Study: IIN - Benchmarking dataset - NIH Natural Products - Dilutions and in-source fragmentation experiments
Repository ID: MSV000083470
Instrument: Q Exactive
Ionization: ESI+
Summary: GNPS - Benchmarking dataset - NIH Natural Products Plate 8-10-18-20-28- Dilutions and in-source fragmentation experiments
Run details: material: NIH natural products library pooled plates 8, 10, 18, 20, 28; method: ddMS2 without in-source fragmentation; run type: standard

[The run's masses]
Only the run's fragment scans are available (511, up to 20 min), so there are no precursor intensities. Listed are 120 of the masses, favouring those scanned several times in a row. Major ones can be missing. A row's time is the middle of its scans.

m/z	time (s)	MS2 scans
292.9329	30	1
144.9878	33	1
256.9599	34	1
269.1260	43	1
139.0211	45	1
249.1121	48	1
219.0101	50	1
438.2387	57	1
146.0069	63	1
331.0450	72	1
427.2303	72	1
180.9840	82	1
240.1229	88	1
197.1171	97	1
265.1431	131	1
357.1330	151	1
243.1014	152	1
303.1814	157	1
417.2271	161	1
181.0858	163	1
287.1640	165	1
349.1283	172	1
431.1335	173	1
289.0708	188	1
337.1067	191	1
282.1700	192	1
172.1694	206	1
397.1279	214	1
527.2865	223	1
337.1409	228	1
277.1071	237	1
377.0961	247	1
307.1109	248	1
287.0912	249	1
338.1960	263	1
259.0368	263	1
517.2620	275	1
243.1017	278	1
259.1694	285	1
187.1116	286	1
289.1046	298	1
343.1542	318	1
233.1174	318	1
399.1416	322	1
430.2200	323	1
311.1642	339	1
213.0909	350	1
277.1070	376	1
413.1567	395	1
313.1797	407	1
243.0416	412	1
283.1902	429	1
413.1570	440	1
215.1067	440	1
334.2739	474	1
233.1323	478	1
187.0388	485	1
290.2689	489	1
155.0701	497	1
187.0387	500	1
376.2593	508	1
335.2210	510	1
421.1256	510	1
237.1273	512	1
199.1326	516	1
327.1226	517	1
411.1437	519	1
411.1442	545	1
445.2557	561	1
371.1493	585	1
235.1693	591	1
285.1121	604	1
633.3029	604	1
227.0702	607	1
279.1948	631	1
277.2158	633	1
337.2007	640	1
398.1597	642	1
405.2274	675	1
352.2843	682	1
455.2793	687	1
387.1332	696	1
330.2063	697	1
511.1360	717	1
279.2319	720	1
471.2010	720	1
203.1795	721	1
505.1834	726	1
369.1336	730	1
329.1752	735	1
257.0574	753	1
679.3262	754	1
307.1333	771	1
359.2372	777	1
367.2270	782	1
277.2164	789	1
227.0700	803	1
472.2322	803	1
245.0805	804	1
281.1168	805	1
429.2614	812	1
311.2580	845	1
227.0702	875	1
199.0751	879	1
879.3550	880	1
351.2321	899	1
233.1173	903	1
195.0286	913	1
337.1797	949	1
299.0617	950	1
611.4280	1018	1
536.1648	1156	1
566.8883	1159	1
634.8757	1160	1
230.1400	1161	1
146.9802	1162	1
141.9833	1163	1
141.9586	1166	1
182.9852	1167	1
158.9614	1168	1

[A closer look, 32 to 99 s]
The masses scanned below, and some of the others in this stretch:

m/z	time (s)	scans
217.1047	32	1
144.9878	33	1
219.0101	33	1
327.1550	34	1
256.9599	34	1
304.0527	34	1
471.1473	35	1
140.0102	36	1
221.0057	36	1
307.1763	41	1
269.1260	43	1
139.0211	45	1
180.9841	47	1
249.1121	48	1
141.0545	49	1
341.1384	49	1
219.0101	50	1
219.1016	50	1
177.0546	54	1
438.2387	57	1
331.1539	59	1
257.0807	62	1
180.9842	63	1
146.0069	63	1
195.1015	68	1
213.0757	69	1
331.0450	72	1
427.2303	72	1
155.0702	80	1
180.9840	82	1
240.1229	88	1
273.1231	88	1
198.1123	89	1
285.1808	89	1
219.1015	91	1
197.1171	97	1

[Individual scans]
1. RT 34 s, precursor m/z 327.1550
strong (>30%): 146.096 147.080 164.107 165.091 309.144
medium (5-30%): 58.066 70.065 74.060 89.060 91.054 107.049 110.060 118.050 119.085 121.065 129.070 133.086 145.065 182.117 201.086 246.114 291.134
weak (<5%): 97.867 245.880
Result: C15H22N2O6, seen as [M+H]+. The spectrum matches 4-amino-2-hydroxy-5-[[1-hydroxy-1-(5-oxo-6-bicyclo[4.1.0]hept-3-enyl)propan-2-yl]amino]-5-oxopentanoic acid, CC(N=C(O)C(N)CC(O)C(=O)O)C(O)C12CC1CC=CC2=O (MSI level 2). The spectrum does not separate it from CC(NC(=O)C(N)CC(O)C(=O)O)C(O)C12CC1C=CCC2=O. (Carboxylic acids and derivatives).
Peak assignments:
  309.144 C15H21N2O5+ loss of H2O
  291.134 C15H19N2O4+ loss of 2 H2O
  201.086 C8H13N2O4+
  182.117 C10H16NO2+
  165.091 C10H13O2+
  164.107 C10H14NO+
  147.080 C10H11O+
  146.096 C10H12N+
  145.065 C10H9O+
  129.070 C10H9+
  121.065 C8H9O+
  119.085 C9H11+
  118.050 C4H8NO3+
  110.060 C6H8NO+
  107.049 C7H7O+
  91.054 C7H7+
  74.060 C3H8NO+
  70.065 C4H8N+
  58.066 C3H8N+

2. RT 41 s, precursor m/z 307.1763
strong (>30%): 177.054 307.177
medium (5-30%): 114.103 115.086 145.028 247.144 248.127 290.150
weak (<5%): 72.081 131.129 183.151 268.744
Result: Level 2: Feruloyl agmatine | C15H22N4O3 | [M+H]+ | COc1cc(C=CC(=O)NCCCCN=C(N)N)ccc1O. Class: Cinnamic acids and derivatives.
Peak assignments:
  307.177 precursor
  177.054 C10H9O3+ feruloyl acylium
  145.028 C9H5O2+
  131.129 C5H15N4+ from *NCCCCN=C(N)N
  114.103 C5H12N3+ from *CCCCN=C(N)N
  72.081 C4H10N+

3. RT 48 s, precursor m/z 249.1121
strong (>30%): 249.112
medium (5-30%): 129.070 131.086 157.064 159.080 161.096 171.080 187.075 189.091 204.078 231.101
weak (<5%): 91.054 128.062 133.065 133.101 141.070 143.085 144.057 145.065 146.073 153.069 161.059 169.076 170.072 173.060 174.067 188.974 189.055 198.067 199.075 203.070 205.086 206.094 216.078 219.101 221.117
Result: The ion is C14H17O4+.
Peak assignments:
  249.112 precursor
  231.101 C14H15O3+ loss of H2O
  221.117 C13H17O3+ loss of CO
  219.101 C13H15O3+ loss of CH2O
  216.078 C13H12O3+•
  205.086 C12H13O3+ loss of C2H4O
  204.078 C12H12O3+•
  203.070 C12H11O3+ loss of C2H6O
  199.075 C13H11O2+
  189.091 C12H13O2+ loss of C2H4O2
  189.055 C11H9O3+ loss of C3H8O
  187.075 C12H11O2+ loss of C2H6O2
  173.060 C11H9O2+ loss of C3H8O2
  171.080 C12H11O+ loss of C2H6O3
  170.072 C12H10O+•
  161.096 C11H13O+ loss of C3H4O3
  161.059 C10H9O2+ loss of C4H8O2
  159.080 C11H11O+ loss of C3H6O3
  157.064 C11H9O+ loss of C3H8O3
  153.069 C12H9+
  145.065 C10H9O+
  143.085 C11H11+
  141.070 C11H9+
  133.101 C10H13+
  133.065 C9H9O+
  131.086 C10H11+
  129.070 C10H9+
  128.062 C10H8+•
  91.054 C7H7+

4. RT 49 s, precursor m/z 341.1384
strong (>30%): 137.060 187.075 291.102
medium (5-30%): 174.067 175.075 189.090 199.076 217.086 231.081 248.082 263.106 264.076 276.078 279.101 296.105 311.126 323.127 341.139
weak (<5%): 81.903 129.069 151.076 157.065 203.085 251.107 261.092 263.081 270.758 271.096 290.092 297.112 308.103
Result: The ion is C20H21O5+.
Peak assignments:
  341.139 precursor
  323.127 C20H19O4+ loss of H2O
  297.112 C18H17O4+ loss of C2H4O
  291.102 C19H15O3+
  279.101 C18H15O3+ loss of C2H6O2
  271.096 C16H15O4+ loss of C4H6O
  263.106 C18H15O2+ loss of C2H6O3
  251.107 C17H15O2+ loss of C3H6O3
  217.086 C13H13O3+
  189.090 C12H13O2+
  187.075 C12H11O2+
  175.075 C11H11O2+
  151.076 C9H11O2+
  137.060 C8H9O2+

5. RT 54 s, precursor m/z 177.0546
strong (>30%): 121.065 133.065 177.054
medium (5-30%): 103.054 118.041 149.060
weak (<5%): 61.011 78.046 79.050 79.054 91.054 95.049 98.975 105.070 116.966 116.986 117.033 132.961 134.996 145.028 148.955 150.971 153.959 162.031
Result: Putatively herniarin (C10H8O3, [M+H]+): c1(OC)ccc2ccc(=O)oc2c1.
Peak assignments:
  177.054 precursor
  149.060 C9H9O2+ loss of CO
  133.065 C9H9O+ loss of CO2
  121.065 C8H9O+ loss of C2O2
  118.041 C8H6O+•
  105.070 C8H9+ loss of C2O3
  103.054 C8H7+ loss of C2H2O3
  95.049 C6H7O+ loss of C4H2O2
  91.054 C7H7+ loss of C3H2O3
  79.054 C6H7+ loss of C4H2O3

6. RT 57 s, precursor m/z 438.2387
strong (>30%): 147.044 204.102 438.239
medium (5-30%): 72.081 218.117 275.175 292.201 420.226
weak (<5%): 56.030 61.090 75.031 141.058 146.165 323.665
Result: Level 3: C25H31N3O4 | [M+H]+ | Dicoumaroyl Spermidine or isomer | O=C(C=Cc1ccc(O)cc1)NCCCCNCCCNC(=O)C=Cc1ccc(O)cc1.
Peak assignments:
  438.239 precursor
  292.201 C16H26N3O2+
  275.175 C16H23N2O2+
  204.102 C12H14NO2+
  147.044 C9H7O2+
  146.165 C7H20N3+
  72.081 C4H10N+

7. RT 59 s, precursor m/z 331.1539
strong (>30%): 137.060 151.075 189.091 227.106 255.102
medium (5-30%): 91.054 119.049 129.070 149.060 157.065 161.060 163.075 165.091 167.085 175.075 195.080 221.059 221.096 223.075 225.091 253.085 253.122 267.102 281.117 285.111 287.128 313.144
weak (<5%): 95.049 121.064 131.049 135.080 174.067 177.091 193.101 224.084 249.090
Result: The ion is C19H23O5+.
Peak assignments:
  313.144 C19H21O4+ loss of H2O
  287.128 C17H19O4+ loss of C2H4O
  285.111 C17H17O4+ loss of C2H6O
  281.117 C18H17O3+
  267.102 C17H15O3+
  255.102 C16H15O3+ loss of C3H8O2
  253.122 C17H17O2+ loss of C2H6O3
  253.085 C16H13O3+
  249.090 C17H13O2+
  227.106 C15H15O2+
  225.091 C15H13O2+
  221.096 C16H13O+
  195.080 C14H11O+
  193.101 C15H13+
  189.091 C12H13O2+
  175.075 C11H11O2+
  167.085 C13H11+
  165.091 C10H13O2+
  163.075 C10H11O2+
  161.060 C10H9O2+
  157.065 C11H9O+
  151.075 C9H11O2+
  149.060 C9H9O2+
  137.060 C8H9O2+
  131.049 C9H7O+
  129.070 C10H9+
  121.064 C8H9O+
  119.049 C8H7O+
  95.049 C6H7O+
  91.054 C7H7+

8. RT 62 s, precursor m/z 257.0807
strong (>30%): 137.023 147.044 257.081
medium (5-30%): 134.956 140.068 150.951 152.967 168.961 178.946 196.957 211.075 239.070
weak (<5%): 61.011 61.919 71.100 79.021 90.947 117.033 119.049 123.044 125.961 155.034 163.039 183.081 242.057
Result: [M+H]+ of C15H12O4; a weak lead is isoliquiritigenin, O=C(C=Cc1ccc(O)cc1)c1ccc(O)cc1O or something close to it. Class: Linear 1,3-diarylpropanoids.
Structure candidates for C15H12O4 [M+H]+, most likely first:
  21% isoliquiritigenin, O=C(C=Cc1ccc(O)cc1)c1ccc(O)cc1O
  14% Liquiritigenin, O=C1CC(c2ccc(O)cc2)Oc2cc(O)ccc21
  8% O=C1C(=C2C=CC(O)=CC2)COc2cc(O)ccc21
  57% other
Peak assignments:
  257.081 precursor
  239.070 C15H11O3+ loss of H2O
  211.075 C14H11O2+ loss of CH2O2
  163.039 C9H7O3+ loss of C6H6O
  147.044 C9H7O2+
  137.023 C7H5O3+
  119.049 C8H7O+

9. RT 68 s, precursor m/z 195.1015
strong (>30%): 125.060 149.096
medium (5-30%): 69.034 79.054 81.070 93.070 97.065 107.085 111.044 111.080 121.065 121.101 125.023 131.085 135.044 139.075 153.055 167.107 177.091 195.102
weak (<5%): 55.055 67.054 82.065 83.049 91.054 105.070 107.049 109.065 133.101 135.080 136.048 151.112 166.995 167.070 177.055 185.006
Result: C11H15O3+; most likely C11H14O3 as [M+H]+. No structure assigned.
Peak assignments:
  195.102 precursor
  177.091 C11H13O2+ loss of H2O
  167.107 C10H15O2+ loss of CO
  153.055 C8H9O3+ loss of C3H6
  149.096 C10H13O+ loss of CH2O2
  139.075 C8H11O2+ loss of C3H4O
  135.044 C8H7O2+ loss of C3H8O
  131.085 C10H11+ loss of CH2O2 + H2O
  125.060 C7H9O2+ loss of C4H6O
  125.023 C6H5O3+ loss of C5H10
  121.101 C9H13+ loss of C2H2O3
  121.065 C8H9O+ loss of C3H6O2
  111.080 C7H11O+ loss of C4H4O2
  111.044 C6H7O2+ loss of C5H8O
  107.085 C8H11+ loss of C3H4O3
  105.070 C8H9+ loss of C3H6O3
  97.065 C6H9O+ loss of C5H6O2
  93.070 C7H9+
  91.054 C7H7+
  81.070 C6H9+
  79.054 C6H7+
  69.034 C4H5O+

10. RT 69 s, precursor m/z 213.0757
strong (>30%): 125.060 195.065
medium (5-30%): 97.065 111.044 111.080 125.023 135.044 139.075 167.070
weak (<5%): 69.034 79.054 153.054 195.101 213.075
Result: C10H13O5+; most likely C10H12O5 as [M+H]+. No structure assigned. Class: Pyrans.
Structure candidates for C10H12O5 [M+H]+, most likely first:
  17% 3-(4-methoxy-6-oxopyran-2-yl)butanoic acid, COc1cc(C(C)CC(=O)O)oc(=O)c1
  5% 3-(4-hydroxy-6-oxopyran-2-yl)pentanoic acid, CCC(CC(=O)O)c1cc(O)cc(=O)o1
  5% 3-(5-methoxycarbonylfuran-2-yl)butanoic acid, COC(=O)c1ccc(C(C)CC(=O)O)o1
  73% other
Peak assignments:
  213.075 precursor
  195.065 C10H11O4+ loss of H2O
  167.070 C9H11O3+ loss of CH2O2
  153.054 C8H9O3+ loss of C2H4O2
  139.075 C8H11O2+ loss of C2H2O3
  135.044 C8H7O2+ loss of C2H6O3
  125.060 C7H9O2+ loss of C3H4O3
  125.023 C6H5O3+ loss of C4H8O2
  111.080 C7H11O+
  111.044 C6H7O2+
  97.065 C6H9O+

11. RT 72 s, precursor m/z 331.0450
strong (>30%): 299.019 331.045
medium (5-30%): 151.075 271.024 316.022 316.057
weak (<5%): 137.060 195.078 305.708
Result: The ion is C16H11O8+.
Peak assignments:
  331.045 precursor
  316.022 C15H8O8+•

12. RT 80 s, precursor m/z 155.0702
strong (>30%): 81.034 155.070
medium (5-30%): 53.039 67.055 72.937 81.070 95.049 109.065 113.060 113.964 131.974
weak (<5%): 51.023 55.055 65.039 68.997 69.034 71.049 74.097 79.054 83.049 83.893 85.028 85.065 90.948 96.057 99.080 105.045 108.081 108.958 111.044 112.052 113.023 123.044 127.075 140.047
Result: The ion is C8H11O3+.
Peak assignments:
  155.070 precursor
  127.075 C7H11O2+ loss of CO
  123.044 C7H7O2+ loss of CH4O
  113.060 C6H9O2+ loss of C2H2O
  109.065 C7H9O+ loss of CH2O2
  99.080 C6H11O+ loss of C2O2
  95.049 C6H7O+ loss of C2H4O2
  85.065 C5H9O+ loss of C3H2O2
  85.028 C4H5O2+ loss of C4H6O
  81.070 C6H9+ loss of C2H2O3
  81.034 C5H5O+ loss of C3H6O2
  79.054 C6H7+ loss of C2H4O3
  71.049 C4H7O+ loss of C4H4O2
  69.034 C4H5O+ loss of C4H6O2
  67.055 C5H7+ loss of C3H4O3
  53.039 C4H5+

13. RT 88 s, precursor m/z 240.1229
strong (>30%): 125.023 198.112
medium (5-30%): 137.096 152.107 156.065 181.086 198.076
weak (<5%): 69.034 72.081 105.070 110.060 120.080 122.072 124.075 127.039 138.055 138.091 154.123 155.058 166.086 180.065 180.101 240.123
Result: Putatively N-[1-(4-methoxy-6-oxopyran-2-yl)-2-methylpropyl]acetamide (C12H17NO4, [M+H]+): COc1cc(C(NC(C)=O)C(C)C)oc(=O)c1.
Peak assignments:
  240.123 precursor
  198.112 C10H16NO3+ loss of C2H2O
  198.076 C9H12NO4+ loss of C3H6
  181.086 C10H13O3+ from *C(c1cc(OC)cc(=O)o1)C(C)C
  180.101 C10H14NO2+ loss of C2H4O2
  180.065 C9H10NO3+ loss of C3H8O
  166.086 C9H12NO2+ loss of C3H6O2
  156.065 C7H10NO3+ loss of C5H8O
  154.123 C9H16NO+ loss of C3H2O3
  152.107 C9H14NO+ loss of C3H4O3
  138.091 C8H12NO+
  138.055 C7H8NO2+
  137.096 C9H13O+
  127.039 C6H7O3+ from *c1cc(OC)cc(=O)o1
  125.023 C6H5O3+ from *c1cc(OC)cc(=O)o1
  124.075 C7H10NO+
  120.080 C8H10N+
  110.060 C6H8NO+
  105.070 C8H9+
  72.081 C4H10N+
  69.034 C4H5O+

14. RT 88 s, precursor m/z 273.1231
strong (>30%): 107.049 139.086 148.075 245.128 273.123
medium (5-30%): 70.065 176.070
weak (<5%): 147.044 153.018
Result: Level 2: 3-[(4-hydroxyphenyl)methylidene]-2-methyl-6,7,8,8a-tetrahydropyrrolo[1,2-a]pyrazine-1,4-dione | C15H16N2O3 | [M+H]+ | CN1C(=O)C2CCCN2C(=O)C1=Cc1ccc(O)cc1.
Peak assignments:
  273.123 precursor
  245.128 C14H17N2O2+ loss of CO
  176.070 C10H10NO2+ loss of C5H7NO
  148.075 C9H10NO+
  139.086 C7H11N2O+
  107.049 C7H7O+
  70.065 C4H8N+ pyrrolinium (proline/pyrrolidine immonium)

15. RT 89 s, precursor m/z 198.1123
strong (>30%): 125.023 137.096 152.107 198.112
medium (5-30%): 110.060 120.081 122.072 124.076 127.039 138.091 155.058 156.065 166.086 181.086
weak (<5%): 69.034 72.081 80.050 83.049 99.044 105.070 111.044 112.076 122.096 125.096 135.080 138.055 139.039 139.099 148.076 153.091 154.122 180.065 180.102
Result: The ion is C10H16NO3+. Possibly formed in the source.
Peak assignments:
  198.112 precursor
  181.086 C10H13O3+ loss of NH3
  166.086 C9H12NO2+ loss of CH4O
  156.065 C7H10NO3+ loss of C3H6
  152.107 C9H14NO+ loss of CH2O2
  138.091 C8H12NO+ loss of C2H4O2
  137.096 C9H13O+ loss of CH3NO2
  127.039 C6H7O3+ loss of C4H9N
  125.023 C6H5O3+ loss of C4H11N
  124.076 C7H10NO+ loss of C3H6O2
  120.081 C8H10N+ loss of C2H6O3
  110.060 C6H8NO+ loss of C4H8O2
  105.070 C8H9+ loss of C2H7NO3
  72.081 C4H10N+

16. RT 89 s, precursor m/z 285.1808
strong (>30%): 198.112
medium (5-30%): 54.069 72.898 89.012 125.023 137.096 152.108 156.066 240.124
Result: Tentative composition C14H25N2O4+.
Peak assignments:
  240.124 C12H18NO4+ loss of C2H7N
  198.112 C10H16NO3+ loss of C4H9NO
  156.066 C7H10NO3+
  152.108 C9H14NO+
  137.096 C9H13O+
  125.023 C6H5O3+

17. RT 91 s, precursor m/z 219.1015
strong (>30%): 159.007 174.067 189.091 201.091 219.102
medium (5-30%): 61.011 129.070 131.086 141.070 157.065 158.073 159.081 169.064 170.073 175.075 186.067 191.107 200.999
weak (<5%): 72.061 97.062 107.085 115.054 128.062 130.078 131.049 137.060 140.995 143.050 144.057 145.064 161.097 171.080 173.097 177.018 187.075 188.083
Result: The ion is C13H15O3+.
Peak assignments:
  219.102 precursor
  201.091 C13H13O2+ loss of H2O
  191.107 C12H15O2+ loss of CO
  189.091 C12H13O2+ loss of CH2O
  186.067 C12H10O2+•
  175.075 C11H11O2+ loss of C2H4O
  174.067 C11H10O2+•
  169.064 C12H9O+
  159.081 C11H11O+ loss of C2H4O2
  157.065 C11H9O+ loss of C2H6O2
  141.070 C11H9+ loss of C2H6O3
  131.086 C10H11+ loss of C3H4O3
  129.070 C10H9+ loss of C3H6O3

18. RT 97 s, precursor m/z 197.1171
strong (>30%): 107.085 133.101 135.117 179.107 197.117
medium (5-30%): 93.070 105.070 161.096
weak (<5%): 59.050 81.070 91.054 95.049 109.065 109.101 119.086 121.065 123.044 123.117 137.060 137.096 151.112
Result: Neutral formula C11H16O3 ([M+H]+); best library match Loliolide, SMILES CC1(C)CC(O)CC2(C)OC(=O)C=C12.
Peak assignments:
  197.117 precursor
  179.107 C11H15O2+ loss of H2O
  161.096 C11H13O+ loss of 2 H2O
  151.112 C10H15O+ loss of CH2O2
  137.096 C9H13O+ loss of C2H4O2
  137.060 C8H9O2+ loss of C3H8O
  135.117 C10H15+ loss of CH2O3
  133.101 C10H13+ loss of CH2O2 + H2O
  123.117 C9H15+ loss of C2H2O3
  123.044 C7H7O2+ loss of C4H10O
  121.065 C8H9O+ loss of C3H8O2
  119.086 C9H11+ loss of C2H6O3
  109.101 C8H13+ loss of C3H4O3
  109.065 C7H9O+ loss of C4H8O2
  107.085 C8H11+ loss of C3H6O3
  105.070 C8H9+ loss of C3H8O3
  95.049 C6H7O+
  93.070 C7H9+
  91.054 C7H7+
  81.070 C6H9+

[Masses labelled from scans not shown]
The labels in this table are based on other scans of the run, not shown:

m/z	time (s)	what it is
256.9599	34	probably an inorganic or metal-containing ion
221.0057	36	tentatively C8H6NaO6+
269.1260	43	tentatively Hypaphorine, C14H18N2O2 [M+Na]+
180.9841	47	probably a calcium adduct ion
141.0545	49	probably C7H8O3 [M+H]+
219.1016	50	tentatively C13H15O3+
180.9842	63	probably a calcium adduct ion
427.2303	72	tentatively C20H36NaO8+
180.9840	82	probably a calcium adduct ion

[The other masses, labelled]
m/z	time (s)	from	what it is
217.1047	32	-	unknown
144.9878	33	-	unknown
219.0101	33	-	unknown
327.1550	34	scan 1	putatively 4-amino-2-hydroxy-5-[[1-hydroxy-1-(5-oxo-6-bicyclo[4.1.0]hept-3-enyl)propan-2-yl]amino]-5-oxopentanoic acid or an isomer, C15H22N2O6 [M+H]+
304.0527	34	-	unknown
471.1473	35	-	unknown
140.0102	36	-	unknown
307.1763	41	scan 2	putatively Feruloyl agmatine, C15H22N4O3 [M+H]+
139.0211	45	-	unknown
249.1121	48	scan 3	C14H17O4+
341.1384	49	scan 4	C20H21O5+
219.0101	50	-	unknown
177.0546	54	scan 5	putatively herniarin, C10H8O3 [M+H]+
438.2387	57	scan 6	tentatively Dicoumaroyl Spermidine or an isomer, C25H31N3O4 [M+H]+
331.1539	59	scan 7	C19H23O5+
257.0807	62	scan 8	tentatively isoliquiritigenin or an isomer, C15H12O4 [M+H]+
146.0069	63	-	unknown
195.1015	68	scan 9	probably C11H14O3 [M+H]+
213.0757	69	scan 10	probably C10H12O5 [M+H]+
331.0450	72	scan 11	C16H11O8+
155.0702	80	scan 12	C8H11O3+
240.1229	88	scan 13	putatively N-[1-(4-methoxy-6-oxopyran-2-yl)-2-methylpropyl]acetamide, C12H17NO4 [M+H]+
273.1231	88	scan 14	putatively 3-[(4-hydroxyphenyl)methylidene]-2-methyl-6,7,8,8a-tetrahydropyrrolo[1,2-a]pyrazine-1,4-dione, C15H16N2O3 [M+H]+
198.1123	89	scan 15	C10H16NO3+
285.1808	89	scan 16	tentatively C14H25N2O4+
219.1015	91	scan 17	C13H15O3+
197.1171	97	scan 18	putatively Loliolide, C11H16O3 [M+H]+